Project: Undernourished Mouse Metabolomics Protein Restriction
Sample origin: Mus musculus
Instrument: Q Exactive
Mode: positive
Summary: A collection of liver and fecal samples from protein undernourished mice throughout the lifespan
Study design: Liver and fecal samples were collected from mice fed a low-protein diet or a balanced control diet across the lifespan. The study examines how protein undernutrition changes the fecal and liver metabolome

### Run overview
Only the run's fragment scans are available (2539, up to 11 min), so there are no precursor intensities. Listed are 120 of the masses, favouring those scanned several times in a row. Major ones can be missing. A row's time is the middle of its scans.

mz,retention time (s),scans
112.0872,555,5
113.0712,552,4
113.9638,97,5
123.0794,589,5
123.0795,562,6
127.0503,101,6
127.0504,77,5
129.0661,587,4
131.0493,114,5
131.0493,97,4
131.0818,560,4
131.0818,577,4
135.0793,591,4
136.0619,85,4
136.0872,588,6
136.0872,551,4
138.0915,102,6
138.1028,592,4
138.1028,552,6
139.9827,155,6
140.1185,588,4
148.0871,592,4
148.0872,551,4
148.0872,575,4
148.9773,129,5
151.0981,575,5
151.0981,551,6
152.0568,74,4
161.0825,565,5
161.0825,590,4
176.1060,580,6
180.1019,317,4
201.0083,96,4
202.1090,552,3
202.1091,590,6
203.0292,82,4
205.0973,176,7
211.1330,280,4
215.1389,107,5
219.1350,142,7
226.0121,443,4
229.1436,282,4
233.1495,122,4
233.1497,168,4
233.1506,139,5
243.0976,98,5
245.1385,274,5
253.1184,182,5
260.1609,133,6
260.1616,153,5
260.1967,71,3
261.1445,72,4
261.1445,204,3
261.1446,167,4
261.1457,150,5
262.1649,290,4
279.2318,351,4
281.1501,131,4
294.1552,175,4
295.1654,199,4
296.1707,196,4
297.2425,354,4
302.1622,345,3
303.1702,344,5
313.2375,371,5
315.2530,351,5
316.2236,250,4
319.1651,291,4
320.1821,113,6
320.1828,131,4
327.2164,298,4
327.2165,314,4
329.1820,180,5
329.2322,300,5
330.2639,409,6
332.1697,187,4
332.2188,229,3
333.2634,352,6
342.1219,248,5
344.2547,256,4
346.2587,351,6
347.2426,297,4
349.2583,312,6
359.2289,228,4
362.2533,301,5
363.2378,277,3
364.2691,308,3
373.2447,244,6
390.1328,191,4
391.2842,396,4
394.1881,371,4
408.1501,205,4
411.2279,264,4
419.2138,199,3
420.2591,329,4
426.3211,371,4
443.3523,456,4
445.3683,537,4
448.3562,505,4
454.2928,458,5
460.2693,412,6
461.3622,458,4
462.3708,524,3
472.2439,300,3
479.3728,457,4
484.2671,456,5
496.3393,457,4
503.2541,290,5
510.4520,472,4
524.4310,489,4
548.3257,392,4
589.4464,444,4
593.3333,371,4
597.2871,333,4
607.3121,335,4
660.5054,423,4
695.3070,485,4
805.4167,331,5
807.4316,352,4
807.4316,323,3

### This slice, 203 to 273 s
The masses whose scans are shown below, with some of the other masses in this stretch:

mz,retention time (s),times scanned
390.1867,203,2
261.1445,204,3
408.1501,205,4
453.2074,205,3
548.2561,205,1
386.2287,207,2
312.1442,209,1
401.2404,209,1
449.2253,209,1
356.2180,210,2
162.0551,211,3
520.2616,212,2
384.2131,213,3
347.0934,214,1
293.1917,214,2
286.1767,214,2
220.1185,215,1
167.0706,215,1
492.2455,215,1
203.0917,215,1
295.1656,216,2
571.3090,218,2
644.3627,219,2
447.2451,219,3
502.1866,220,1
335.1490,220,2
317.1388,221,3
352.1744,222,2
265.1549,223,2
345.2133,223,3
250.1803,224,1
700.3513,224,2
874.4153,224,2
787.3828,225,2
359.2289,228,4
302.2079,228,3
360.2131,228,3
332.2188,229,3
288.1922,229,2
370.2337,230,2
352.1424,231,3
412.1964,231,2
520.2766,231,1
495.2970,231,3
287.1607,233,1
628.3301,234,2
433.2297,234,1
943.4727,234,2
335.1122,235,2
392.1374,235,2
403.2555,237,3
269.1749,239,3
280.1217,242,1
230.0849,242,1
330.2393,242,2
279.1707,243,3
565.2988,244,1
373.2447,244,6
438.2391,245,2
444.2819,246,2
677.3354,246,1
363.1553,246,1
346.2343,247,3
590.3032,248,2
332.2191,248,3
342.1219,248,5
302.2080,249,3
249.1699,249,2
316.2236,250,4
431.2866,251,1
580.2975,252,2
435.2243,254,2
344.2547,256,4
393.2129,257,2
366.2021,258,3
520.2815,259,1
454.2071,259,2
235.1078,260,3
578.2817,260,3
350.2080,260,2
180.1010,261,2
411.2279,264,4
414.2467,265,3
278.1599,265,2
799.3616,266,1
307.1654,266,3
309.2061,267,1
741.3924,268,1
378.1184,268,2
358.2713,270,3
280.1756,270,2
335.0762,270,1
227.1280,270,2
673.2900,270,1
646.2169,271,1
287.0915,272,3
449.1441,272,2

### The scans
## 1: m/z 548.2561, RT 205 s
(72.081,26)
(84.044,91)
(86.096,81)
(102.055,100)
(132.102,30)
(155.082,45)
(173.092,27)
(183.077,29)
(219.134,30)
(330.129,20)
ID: Likely formula C22H37N5O11 ([M+H]+, ion C22H38N5O11+). Likely class: Polypeptides.
Peaks:
  72.081 = C4H10N+
  84.044 = C4H6NO+
  86.096 = C5H12N+
  102.055 = C4H8NO2+
  132.102 = C6H14NO2+
  155.082 = C7H11N2O2+
  173.092 = C7H13N2O3+
  183.077 = C8H11N2O3+
  219.134 = C9H19N2O4+
  330.129 = C13H20N3O7+
Candidates for C22H37N5O11 [M+H]+, with the chance of each:
  CC(C)CC(NC(=O)C(CO)NC(=O)C(CCC(=O)O)NC(=O)C(C)NC(=O)C(N)CCC(=O)O)C(=O)O (in silico), p=15%
  other, p=85%

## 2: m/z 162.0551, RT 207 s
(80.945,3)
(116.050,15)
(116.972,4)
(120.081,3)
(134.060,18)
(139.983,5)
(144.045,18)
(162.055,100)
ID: Likely formula C9H7NO2 ([M+H]+, ion C9H8NO2+).
Peaks:
  116.050 = C8H6N+
  134.060 = C8H8NO+
  144.045 = C9H6NO+
  162.055 = precursor

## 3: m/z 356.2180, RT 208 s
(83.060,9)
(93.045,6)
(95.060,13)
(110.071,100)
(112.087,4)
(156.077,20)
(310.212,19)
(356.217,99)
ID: Likely formula C17H29N3O5 ([M+H]+, ion C17H30N3O5+). Likely class: Carboxylic acids and derivatives.
Peaks:
  83.060 = C4H7N2+
  93.045 = C5H5N2+
  95.060 = C5H7N2+
  110.071 = C5H8N3+
  112.087 = C5H10N3+
  156.077 = C6H10N3O2+
  310.212 = C16H28N3O3+
  356.217 = precursor

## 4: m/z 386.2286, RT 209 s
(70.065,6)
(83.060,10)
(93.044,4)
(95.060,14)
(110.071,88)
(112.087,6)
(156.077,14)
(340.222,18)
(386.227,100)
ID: Best ion formula, uncertain: C18H32N3O6+. Likely class: Carboxylic acids and derivatives.
Peaks:
  70.065 = C4H8N+
  83.060 = C4H7N2+
  93.044 = C5H5N2+
  95.060 = C5H7N2+
  110.071 = C5H8N3+
  112.087 = C5H10N3+
  156.077 = C6H10N3O2+
  340.222 = C17H30N3O4+
  386.227 = precursor

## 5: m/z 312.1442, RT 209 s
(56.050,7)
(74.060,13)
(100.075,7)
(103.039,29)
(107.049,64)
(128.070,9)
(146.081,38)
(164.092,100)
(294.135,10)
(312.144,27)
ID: The ion is C15H22NO6+.
Peaks:
  56.050 = C3H6N+
  74.060 = C3H8NO+
  100.075 = C5H10NO+
  103.039 = C4H7O3+
  107.049 = C7H7O+
  128.070 = C6H10NO2+
  146.081 = C6H12NO3+
  164.092 = C6H14NO4+
  312.144 = precursor

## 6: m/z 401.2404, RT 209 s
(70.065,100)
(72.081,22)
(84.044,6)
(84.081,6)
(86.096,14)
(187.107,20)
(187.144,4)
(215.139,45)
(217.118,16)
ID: Likely formula C18H32N4O6 ([M+H]+, ion C18H33N4O6+).
Peaks:
  70.065 = C4H8N+
  72.081 = C4H10N+
  84.044 = C4H6NO+
  84.081 = C5H10N+
  86.096 = C5H12N+
  187.107 = C8H15N2O3+
  187.144 = C9H19N2O2+
  215.139 = C10H19N2O3+
  217.118 = C9H17N2O4+
Candidates for C18H32N4O6 [M+H]+, with the chance of each:
  CC(C)C(N)C(=O)NC(CO)C(=O)N1CCCC1C(=O)NC(C(=O)O)C(C)C (in silico), p=7%
  CC(C)C(NC(=O)C1CCCN1C(=O)C(NC(=O)C(N)CO)C(C)C)C(=O)O (in silico), p=4%
  other, p=89%

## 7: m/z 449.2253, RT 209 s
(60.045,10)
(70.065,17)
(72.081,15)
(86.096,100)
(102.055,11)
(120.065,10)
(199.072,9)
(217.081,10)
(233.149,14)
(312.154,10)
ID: Likely formula C18H32N4O9 ([M+H]+, ion C18H33N4O9+). Likely class: Polypeptides.
Peaks:
  60.045 = C2H6NO+
  70.065 = C4H8N+
  72.081 = C4H10N+
  86.096 = C5H12N+
  102.055 = C4H8NO2+
  120.065 = C4H10NO3+
  199.072 = C8H11N2O4+
  217.081 = C8H13N2O5+
  233.149 = C10H21N2O4+
  312.154 = C14H22N3O5+
Candidates for C18H32N4O9 [M+H]+, with the chance of each:
  CCC(C)C(NC(=O)C(CO)NC(=O)C(N)CCC(=O)O)C(=O)NC(C(=O)O)C(C)O (in silico), p=9%
  CC(C)CC(NC(=O)C(CO)NC(=O)C(N)CCC(=O)O)C(=O)NC(C(=O)O)C(C)O (in silico), p=3%
  other, p=88%

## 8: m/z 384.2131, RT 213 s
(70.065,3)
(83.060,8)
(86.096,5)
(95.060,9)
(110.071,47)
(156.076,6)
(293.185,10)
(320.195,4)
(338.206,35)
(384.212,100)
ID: Likely formula C18H29N3O6 ([M+H]+, ion C18H30N3O6+).
Peaks:
  70.065 = C4H8N+
  83.060 = C4H7N2+
  86.096 = C5H12N+
  95.060 = C5H7N2+
  110.071 = C5H8N3+
  156.076 = C6H10N3O2+
  293.185 = C16H25N2O3+
  320.195 = C17H26N3O3+
  338.206 = C17H28N3O4+
  384.212 = precursor
Candidates for C18H29N3O6 [M+H]+, with the chance of each:
  O=C(O)CCCCCCCCCC(O)C(=O)NC(Cc1cnc[nH]1)C(=O)O (in silico), p=12%
  O=C(CCCCCCCC(=O)OCCCO)NC(Cc1c[nH]cn1)C(=O)O (in silico), p=3%
  other, p=85%

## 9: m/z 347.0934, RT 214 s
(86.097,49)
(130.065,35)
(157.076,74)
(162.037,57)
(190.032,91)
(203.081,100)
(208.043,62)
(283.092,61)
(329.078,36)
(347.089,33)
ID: Low-mass fragments fit 157.076 C10H9N2+, 130.065 C9H8N+, 86.097 C5H12N+.

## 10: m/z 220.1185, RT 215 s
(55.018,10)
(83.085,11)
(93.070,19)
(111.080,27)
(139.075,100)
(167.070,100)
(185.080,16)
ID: Likely formula C9H14O5 ([M+NH4]+, ion C9H18NO5+).
Peaks:
  55.018 = C3H3O+
  83.085 = C6H11+
  93.070 = C7H9+
  111.080 = C7H11O+
  139.075 = C8H11O2+
  167.070 = C9H11O3+
  185.080 = C9H13O4+
Candidates for C9H14O5 [M+NH4]+, with the chance of each:
  5-oxononanedioic acid, O=C(O)CCCC(=O)CCCC(=O)O, p=6%
  4-oxononanedioic acid, O=C(O)CCCCC(=O)CCC(=O)O, p=5%
  other, p=89%

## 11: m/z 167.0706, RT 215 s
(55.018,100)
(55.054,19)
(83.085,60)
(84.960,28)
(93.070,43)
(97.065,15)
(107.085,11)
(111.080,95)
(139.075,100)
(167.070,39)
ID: The ion is C9H11O3+.
Peaks:
  55.018 = C3H3O+
  55.054 = C4H7+
  83.085 = C6H11+
  93.070 = C7H9+
  97.065 = C6H9O+
  111.080 = C7H11O+
  139.075 = C8H11O2+
  167.070 = precursor

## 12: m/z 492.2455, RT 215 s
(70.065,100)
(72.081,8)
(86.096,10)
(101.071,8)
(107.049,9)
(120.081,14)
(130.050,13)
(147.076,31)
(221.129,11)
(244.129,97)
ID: Likely formula C23H33N5O7 ([M+H]+, ion C23H34N5O7+). Likely class: Polypeptides.
Peaks:
  70.065 = C4H8N+
  72.081 = C4H10N+
  86.096 = C5H12N+
  101.071 = C4H9N2O+
  107.049 = C7H7O+
  120.081 = C8H10N+
  130.050 = C5H8NO3+
  147.076 = C5H11N2O3+
  221.129 = C12H17N2O2+
  244.129 = C10H18N3O4+
Candidates for C23H33N5O7 [M+H]+, with the chance of each:
  CC(O)C(N)C(=O)NC(Cc1ccccc1)C(=O)N1CCCC1C(=O)NC(CCC(N)=O)C(=O)O (in silico), p=15%
  other, p=85%

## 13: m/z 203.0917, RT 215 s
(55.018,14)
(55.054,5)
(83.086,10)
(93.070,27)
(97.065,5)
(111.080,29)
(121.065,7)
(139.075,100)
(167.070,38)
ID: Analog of Azelaic acid (O=C(O)CCCCCCCC(=O)O); mass difference +13.9793, +O -H2. (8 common, 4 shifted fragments) Ion C9H15O5+, neutral C9H14O5. Treat the relationship as a lead only.
Peaks:
  55.018 = C3H3O+
  55.054 = C4H7+
  83.086 = C6H11+
  93.070 = C7H9+
  97.065 = C6H9O+
  111.080 = C7H11O+
  121.065 = C8H9O+
  139.075 = C8H11O2+
  167.070 = C9H11O3+

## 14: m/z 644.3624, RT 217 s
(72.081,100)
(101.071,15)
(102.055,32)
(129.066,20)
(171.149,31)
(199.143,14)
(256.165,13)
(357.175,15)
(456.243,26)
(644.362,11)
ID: Likely formula C28H49N7O10 ([M+H]+, ion C28H50N7O10+). Likely class: Carboxylic acids and derivatives.
Peaks:
  72.081 = C4H10N+
  101.071 = C4H9N2O+
  102.055 = C4H8NO2+
  129.066 = C5H9N2O2+
  171.149 = C9H19N2O+
  256.165 = C12H22N3O3+
  456.243 = C20H34N5O7+
  644.362 = precursor
Candidates for C28H49N7O10 [M+H]+, with the chance of each:
  CC(NC(=O)C(NC(=O)C(CCC(=O)O)NC(=O)C(C)NC(=O)CNC(=O)C(NC(=O)C(N)C(C)C)C(C)C)C(C)C)C(=O)O (in silico), p=10%
  other, p=90%

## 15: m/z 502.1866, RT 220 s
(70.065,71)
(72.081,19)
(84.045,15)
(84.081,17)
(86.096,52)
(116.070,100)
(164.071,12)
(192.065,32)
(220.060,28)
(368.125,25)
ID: Ranked ion formulas (unconfirmed): C24H33NNaO7S+, score 0.13. Low-mass fragments fit 116.070 C5H10NO2+, 86.096 C5H12N+, 84.081 C5H10N+, 84.045 C4H6NO+, 72.081 C4H10N+, 70.065 C4H8N+.

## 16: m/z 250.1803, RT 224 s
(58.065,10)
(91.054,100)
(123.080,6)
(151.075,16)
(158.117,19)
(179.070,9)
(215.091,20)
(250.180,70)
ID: Likely formula C15H24NO2 ([M]+, ion C15H24NO2+). Likely class: Benzene and substituted derivatives.
Peaks:
  58.065 = C3H8N+
  91.054 = C7H7+
  123.080 = C8H11O+
  151.075 = C9H11O2+
  158.117 = C8H16NO2+
  250.180 = precursor
Candidates for C15H24NO2 [M]+, with the chance of each:
  C[N+](C)(CCCCCC(=O)O)Cc1ccccc1 (in silico), p=23%
  other, p=77%

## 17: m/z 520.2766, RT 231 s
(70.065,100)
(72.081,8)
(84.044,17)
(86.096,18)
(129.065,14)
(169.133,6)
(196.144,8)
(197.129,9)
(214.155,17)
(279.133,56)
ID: The ion is C25H38N5O7+.
Peaks:
  70.065 = C4H8N+
  72.081 = C4H10N+
  84.044 = C4H6NO+
  86.096 = C5H12N+
  129.065 = C5H9N2O2+
  169.133 = C9H17N2O+
  196.144 = C10H18N3O+
  197.129 = C10H17N2O2+
  214.155 = C10H20N3O2+
  279.133 = C14H19N2O4+

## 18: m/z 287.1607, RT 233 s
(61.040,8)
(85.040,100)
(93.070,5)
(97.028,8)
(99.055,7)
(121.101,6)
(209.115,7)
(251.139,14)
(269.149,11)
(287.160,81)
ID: Best ion formula, uncertain: C13H23N2O5+.
Peaks:
  85.040 = C3H5N2O+
  93.070 = C7H9+
  97.028 = C5H5O2+
  99.055 = C4H7N2O+
  121.101 = C9H13+
  251.139 = C13H19N2O3+
  269.149 = C13H21N2O4+
  287.160 = precursor

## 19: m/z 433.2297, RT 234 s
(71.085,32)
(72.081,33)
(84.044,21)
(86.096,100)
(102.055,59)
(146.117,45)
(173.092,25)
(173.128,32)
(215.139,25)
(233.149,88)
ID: Likely formula C18H32N4O8 ([M+H]+, ion C18H33N4O8+).
Peaks:
  71.085 = C5H11+
  72.081 = C4H10N+
  84.044 = C4H6NO+
  86.096 = C5H12N+
  102.055 = C4H8NO2+
  146.117 = C7H16NO2+
  173.092 = C7H13N2O3+
  173.128 = C8H17N2O2+
  215.139 = C10H19N2O3+
  233.149 = C10H21N2O4+

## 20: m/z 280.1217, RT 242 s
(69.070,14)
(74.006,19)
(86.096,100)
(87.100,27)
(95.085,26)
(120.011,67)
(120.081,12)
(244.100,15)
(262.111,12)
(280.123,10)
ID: Likely formula C11H21NO5S ([M+H]+, ion C11H22NO5S+). Likely class: Carboxylic acids and derivatives.
Peaks:
  69.070 = C5H9+
  74.006 = C2H4NS+
  86.096 = C5H12N+
  95.085 = C7H11+
  120.011 = C3H6NO2S+
  120.081 = C8H10N+
  244.100 = C11H18NO3S+
  262.111 = C11H20NO4S+
  280.123 = precursor
Candidates for C11H21NO5S [M+H]+, with the chance of each:
  CCCCCC(O)C(SCC(N)C(=O)O)C(=O)O (in silico), p=12%
  CCCCCC(SCC(N)C(=O)O)C(O)C(=O)O (in silico), p=3%
  other, p=85%

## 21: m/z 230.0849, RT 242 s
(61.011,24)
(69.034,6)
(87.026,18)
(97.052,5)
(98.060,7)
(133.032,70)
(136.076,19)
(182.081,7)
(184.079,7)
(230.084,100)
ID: Best formula C10H15NO3S as [M+H]+; not identified further.
Peaks:
  61.011 = C2H5S+
  69.034 = C4H5O+
  87.026 = C4H7S+
  98.060 = C5H8NO+
  133.032 = C5H9O2S+
  136.076 = C8H10NO+
  182.081 = C9H12NO3+
  184.079 = C9H14NOS+
  230.084 = precursor

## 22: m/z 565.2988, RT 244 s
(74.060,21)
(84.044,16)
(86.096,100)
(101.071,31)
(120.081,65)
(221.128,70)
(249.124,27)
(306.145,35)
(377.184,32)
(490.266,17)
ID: Likely formula C26H40N6O8 ([M+H]+, ion C26H41N6O8+). Likely class: Polypeptides.
Peaks:
  74.060 = C3H8NO+
  84.044 = C4H6NO+
  86.096 = C5H12N+
  101.071 = C4H9N2O+
  120.081 = C8H10N+
  221.128 = C12H17N2O2+
  249.124 = C13H17N2O3+
  306.145 = C15H20N3O4+
  377.184 = C20H27NO6+•
  490.266 = C24H36N5O6+

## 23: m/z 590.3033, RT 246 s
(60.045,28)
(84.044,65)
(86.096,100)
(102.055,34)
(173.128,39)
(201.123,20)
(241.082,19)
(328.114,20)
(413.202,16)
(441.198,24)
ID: Likely formula C25H43N5O11 ([M+H]+, ion C25H44N5O11+). Likely class: Polypeptides.
Peaks:
  60.045 = C2H6NO+
  84.044 = C4H6NO+
  86.096 = C5H12N+
  102.055 = C4H8NO2+
  173.128 = C8H17N2O2+
  201.123 = C9H17N2O3+
  241.082 = C10H13N2O5+
  328.114 = C13H18N3O7+
  441.198 = C19H29N4O8+

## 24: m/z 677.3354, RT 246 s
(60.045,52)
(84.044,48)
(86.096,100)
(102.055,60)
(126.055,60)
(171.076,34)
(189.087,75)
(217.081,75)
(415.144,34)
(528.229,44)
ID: Likely formula C28H48N6O13 ([M+H]+, ion C28H49N6O13+).
Peaks:
  60.045 = C2H6NO+
  84.044 = C4H6NO+
  86.096 = C5H12N+
  102.055 = C4H8NO2+
  126.055 = C6H8NO2+
  171.076 = C7H11N2O3+
  189.087 = C7H13N2O4+
  217.081 = C8H13N2O5+
  528.229 = C22H34N5O10+

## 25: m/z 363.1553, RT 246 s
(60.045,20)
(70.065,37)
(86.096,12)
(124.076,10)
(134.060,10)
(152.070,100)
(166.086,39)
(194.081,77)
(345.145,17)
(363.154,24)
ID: Likely formula C18H22N2O6 ([M+H]+, ion C18H23N2O6+).
Peaks:
  60.045 = C2H6NO+
  70.065 = C4H8N+
  86.096 = C5H12N+
  124.076 = C7H10NO+
  134.060 = C8H8NO+
  152.070 = C8H10NO2+
  166.086 = C9H12NO2+
  194.081 = C10H12NO3+
  345.145 = C18H21N2O5+
  363.154 = precursor

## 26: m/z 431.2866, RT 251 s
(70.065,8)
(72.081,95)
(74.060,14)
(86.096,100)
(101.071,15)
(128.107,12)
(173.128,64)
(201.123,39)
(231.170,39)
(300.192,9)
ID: Likely formula C20H38N4O6 ([M+H]+, ion C20H39N4O6+).
Peaks:
  70.065 = C4H8N+
  72.081 = C4H10N+
  74.060 = C3H8NO+
  86.096 = C5H12N+
  101.071 = C4H9N2O+
  128.107 = C7H14NO+
  173.128 = C8H17N2O2+
  201.123 = C9H17N2O3+
  231.170 = C11H23N2O3+
  300.192 = C14H26N3O4+

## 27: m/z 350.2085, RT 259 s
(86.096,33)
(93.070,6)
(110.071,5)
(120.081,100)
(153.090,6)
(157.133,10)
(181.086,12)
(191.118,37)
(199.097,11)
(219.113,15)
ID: Likely formula C18H27N3O4 ([M+H]+, ion C18H28N3O4+).
Peaks:
  86.096 = C5H12N+
  93.070 = C7H9+
  110.071 = C5H8N3+
  120.081 = C8H10N+
  153.090 = C9H13O2+
  157.133 = C8H17N2O+
  181.086 = C10H13O3+
  191.118 = C11H15N2O+
  199.097 = C10H15O4+
  219.113 = C12H15N2O2+
Candidates for C18H27N3O4 [M+H]+, with the chance of each:
  Ala-Phe-Leu, CC(C)CC(NC(=O)C(Cc1ccccc1)NC(=O)C(C)N)C(=O)O, p=8%
  Ala-Phe-Ile, CCC(C)C(NC(=O)C(Cc1ccccc1)NC(=O)C(C)N)C(=O)O, p=4%
  other, p=88%

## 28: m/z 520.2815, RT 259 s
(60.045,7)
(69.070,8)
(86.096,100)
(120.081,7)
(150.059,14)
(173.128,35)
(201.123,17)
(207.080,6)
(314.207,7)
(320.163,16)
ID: Likely formula C22H41N5O7S ([M+H]+, ion C22H42N5O7S+). Likely class: Polypeptides.
Peaks:
  60.045 = C2H6NO+
  69.070 = C5H9+
  86.096 = C5H12N+
  120.081 = C8H10N+
  150.059 = C5H12NO2S+
  173.128 = C8H17N2O2+
  201.123 = C9H17N2O3+
  314.207 = C15H28N3O4+
  320.163 = C13H26N3O4S+

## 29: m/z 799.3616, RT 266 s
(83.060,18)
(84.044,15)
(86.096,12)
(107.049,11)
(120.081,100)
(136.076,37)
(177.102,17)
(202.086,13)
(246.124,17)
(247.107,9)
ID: Best ion formula, uncertain: C37H51N8O12+.
Peaks:
  83.060 = C4H7N2+
  84.044 = C4H6NO+
  86.096 = C5H12N+
  107.049 = C7H7O+
  120.081 = C8H10N+
  136.076 = C8H10NO+
  177.102 = C10H13N2O+
  202.086 = C12H12NO2+
  246.124 = C13H16N3O2+
  247.107 = C13H15N2O3+

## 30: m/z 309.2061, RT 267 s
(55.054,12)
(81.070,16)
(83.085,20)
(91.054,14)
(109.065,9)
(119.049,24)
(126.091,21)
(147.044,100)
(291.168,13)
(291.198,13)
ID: Likely formula C18H28O4 ([M+H]+, ion C18H29O4+).
Peaks:
  55.054 = C4H7+
  81.070 = C6H9+
  83.085 = C6H11+
  91.054 = C7H7+
  109.065 = C7H9O+
  119.049 = C8H7O+
  147.044 = C9H7O2+

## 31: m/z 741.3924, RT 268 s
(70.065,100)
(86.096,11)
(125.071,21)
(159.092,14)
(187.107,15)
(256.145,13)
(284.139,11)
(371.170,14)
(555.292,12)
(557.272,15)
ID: Likely formula C36H52N8O9 ([M+H]+, ion C36H53N8O9+). Likely class: Polypeptides.
Peaks:
  70.065 = C4H8N+
  86.096 = C5H12N+
  125.071 = C6H9N2O+
  159.092 = C10H11N2+
  187.107 = C8H15N2O3+
  256.145 = C15H18N3O+
  284.139 = C16H18N3O2+
  555.292 = C28H39N6O6+

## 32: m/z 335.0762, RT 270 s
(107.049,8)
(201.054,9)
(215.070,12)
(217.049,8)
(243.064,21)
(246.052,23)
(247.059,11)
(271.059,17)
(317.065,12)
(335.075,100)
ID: Likely formula C16H14O8 ([M+H]+, ion C16H15O8+).
Peaks:
  107.049 = C7H7O+
  201.054 = C12H9O3+
  215.070 = C13H11O3+
  217.049 = C12H9O4+
  243.064 = C14H11O4+
  246.052 = C13H10O5+•
  247.059 = C13H11O5+
  271.059 = C15H11O5+
  317.065 = C16H13O7+
  335.075 = precursor

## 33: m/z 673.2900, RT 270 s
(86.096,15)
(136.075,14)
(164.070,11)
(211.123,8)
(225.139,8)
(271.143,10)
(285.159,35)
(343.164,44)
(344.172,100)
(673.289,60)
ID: Low-mass fragments fit 136.075 C8H10NO+, 86.096 C5H12N+.

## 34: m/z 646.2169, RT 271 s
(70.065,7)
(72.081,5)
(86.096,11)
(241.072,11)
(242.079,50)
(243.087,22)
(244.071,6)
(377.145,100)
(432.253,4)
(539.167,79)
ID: Low-mass fragments fit 86.096 C5H12N+, 70.065 C4H8N+.

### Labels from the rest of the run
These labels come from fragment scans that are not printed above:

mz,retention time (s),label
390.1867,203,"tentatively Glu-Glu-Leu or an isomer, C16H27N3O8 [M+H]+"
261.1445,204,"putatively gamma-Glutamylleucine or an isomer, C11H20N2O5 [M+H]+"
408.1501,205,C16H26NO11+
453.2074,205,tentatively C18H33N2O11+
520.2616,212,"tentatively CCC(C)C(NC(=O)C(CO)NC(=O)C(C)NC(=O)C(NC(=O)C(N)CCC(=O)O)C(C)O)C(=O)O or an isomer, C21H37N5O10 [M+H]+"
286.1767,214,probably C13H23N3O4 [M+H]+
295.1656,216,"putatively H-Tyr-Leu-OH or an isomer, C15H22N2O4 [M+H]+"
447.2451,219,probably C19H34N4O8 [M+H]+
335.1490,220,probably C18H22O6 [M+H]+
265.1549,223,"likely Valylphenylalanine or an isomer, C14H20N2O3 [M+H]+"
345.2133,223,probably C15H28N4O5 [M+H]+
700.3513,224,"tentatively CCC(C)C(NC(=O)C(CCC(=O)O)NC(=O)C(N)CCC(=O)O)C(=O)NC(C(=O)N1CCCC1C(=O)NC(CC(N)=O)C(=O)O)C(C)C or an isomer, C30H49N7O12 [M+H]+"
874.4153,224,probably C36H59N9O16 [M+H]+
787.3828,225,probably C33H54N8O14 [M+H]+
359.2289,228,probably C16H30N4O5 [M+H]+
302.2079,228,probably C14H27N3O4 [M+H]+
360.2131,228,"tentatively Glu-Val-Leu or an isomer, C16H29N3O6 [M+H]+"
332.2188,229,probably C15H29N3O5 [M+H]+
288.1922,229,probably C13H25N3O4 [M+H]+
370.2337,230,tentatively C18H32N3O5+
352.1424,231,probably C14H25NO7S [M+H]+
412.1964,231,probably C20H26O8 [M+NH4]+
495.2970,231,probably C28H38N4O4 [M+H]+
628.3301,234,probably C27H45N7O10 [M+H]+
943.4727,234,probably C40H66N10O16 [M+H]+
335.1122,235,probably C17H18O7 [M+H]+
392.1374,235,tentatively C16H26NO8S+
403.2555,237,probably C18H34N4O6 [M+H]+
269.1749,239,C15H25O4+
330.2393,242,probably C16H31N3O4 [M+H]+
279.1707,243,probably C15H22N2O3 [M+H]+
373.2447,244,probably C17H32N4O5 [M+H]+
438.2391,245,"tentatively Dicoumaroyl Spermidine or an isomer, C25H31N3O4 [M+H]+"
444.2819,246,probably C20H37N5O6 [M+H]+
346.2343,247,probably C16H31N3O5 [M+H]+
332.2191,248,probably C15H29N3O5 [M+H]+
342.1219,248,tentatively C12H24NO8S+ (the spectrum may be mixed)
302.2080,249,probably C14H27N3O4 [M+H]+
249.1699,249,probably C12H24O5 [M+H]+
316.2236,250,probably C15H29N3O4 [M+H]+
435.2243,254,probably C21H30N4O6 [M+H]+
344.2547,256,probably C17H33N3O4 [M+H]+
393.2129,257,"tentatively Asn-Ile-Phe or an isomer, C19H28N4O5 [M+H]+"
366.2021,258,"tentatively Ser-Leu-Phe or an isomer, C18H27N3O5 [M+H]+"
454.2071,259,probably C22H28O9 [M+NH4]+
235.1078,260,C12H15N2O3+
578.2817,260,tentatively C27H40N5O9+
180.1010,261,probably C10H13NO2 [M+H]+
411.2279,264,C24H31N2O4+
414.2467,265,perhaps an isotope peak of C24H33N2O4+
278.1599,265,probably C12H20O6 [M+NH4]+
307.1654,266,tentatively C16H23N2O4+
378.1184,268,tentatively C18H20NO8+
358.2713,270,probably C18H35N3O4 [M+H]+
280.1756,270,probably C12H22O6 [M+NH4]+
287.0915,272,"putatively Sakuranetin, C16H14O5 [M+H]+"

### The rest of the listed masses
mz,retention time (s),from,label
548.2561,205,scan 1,probably C22H37N5O11 [M+H]+
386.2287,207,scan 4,tentatively C18H32N3O6+
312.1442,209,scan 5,C15H22NO6+
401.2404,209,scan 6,probably C18H32N4O6 [M+H]+
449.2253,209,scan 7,probably C18H32N4O9 [M+H]+
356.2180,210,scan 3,probably C17H29N3O5 [M+H]+
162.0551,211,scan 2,probably C9H7NO2 [M+H]+
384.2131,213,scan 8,probably C18H29N3O6 [M+H]+
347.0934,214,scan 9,unlabelled
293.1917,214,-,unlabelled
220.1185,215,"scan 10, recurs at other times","probably C9H14O5 [M+NH4]+ (perhaps background, or a peak's tail)"
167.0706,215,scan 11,C9H11O3+
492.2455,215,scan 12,probably C23H33N5O7 [M+H]+
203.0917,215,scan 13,C9H15O5+
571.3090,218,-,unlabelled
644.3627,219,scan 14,probably C28H49N7O10 [M+H]+
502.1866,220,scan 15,unlabelled
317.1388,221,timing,probably [M+H-H2O]+ of the molecule that gives 335.1490 (C18H22O6)
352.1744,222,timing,probably [M+NH4]+ of the molecule that gives 335.1490 (C18H22O6)
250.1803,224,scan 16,probably C15H24NO2 [M]+
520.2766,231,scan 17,C25H38N5O7+
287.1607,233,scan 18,tentatively C13H23N2O5+
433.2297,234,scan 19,probably C18H32N4O8 [M+H]+
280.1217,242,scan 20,probably C11H21NO5S [M+H]+
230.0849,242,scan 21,probably C10H15NO3S [M+H]+
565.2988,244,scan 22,probably C26H40N6O8 [M+H]+
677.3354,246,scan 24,probably C28H48N6O13 [M+H]+
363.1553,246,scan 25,probably C18H22N2O6 [M+H]+
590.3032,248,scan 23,probably C25H43N5O11 [M+H]+
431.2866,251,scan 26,probably C20H38N4O6 [M+H]+
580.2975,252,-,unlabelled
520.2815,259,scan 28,probably C22H41N5O7S [M+H]+
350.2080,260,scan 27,probably C18H27N3O4 [M+H]+
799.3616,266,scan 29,tentatively C37H51N8O12+
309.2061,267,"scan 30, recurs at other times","probably C18H28O4 [M+H]+ (perhaps background, or a peak's tail)"
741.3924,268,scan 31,probably C36H52N8O9 [M+H]+
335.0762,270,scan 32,probably C16H14O8 [M+H]+
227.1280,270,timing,probably [M+H-2H2O]+ of the molecule that gives 280.1756 (C12H22O6)
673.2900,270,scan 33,unlabelled
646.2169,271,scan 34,unlabelled
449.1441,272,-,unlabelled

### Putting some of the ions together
- At 220 s, 3 masses probably come from one molecule, C18H22O6: 335.1490 [M+H]+, 352.1744 [M+NH4]+ and 317.1388 [M+H-H2O]+.
- At 270 s, 2 masses probably come from one molecule, C12H22O6: 280.1756 [M+NH4]+ and 227.1280 [M+H-2H2O]+.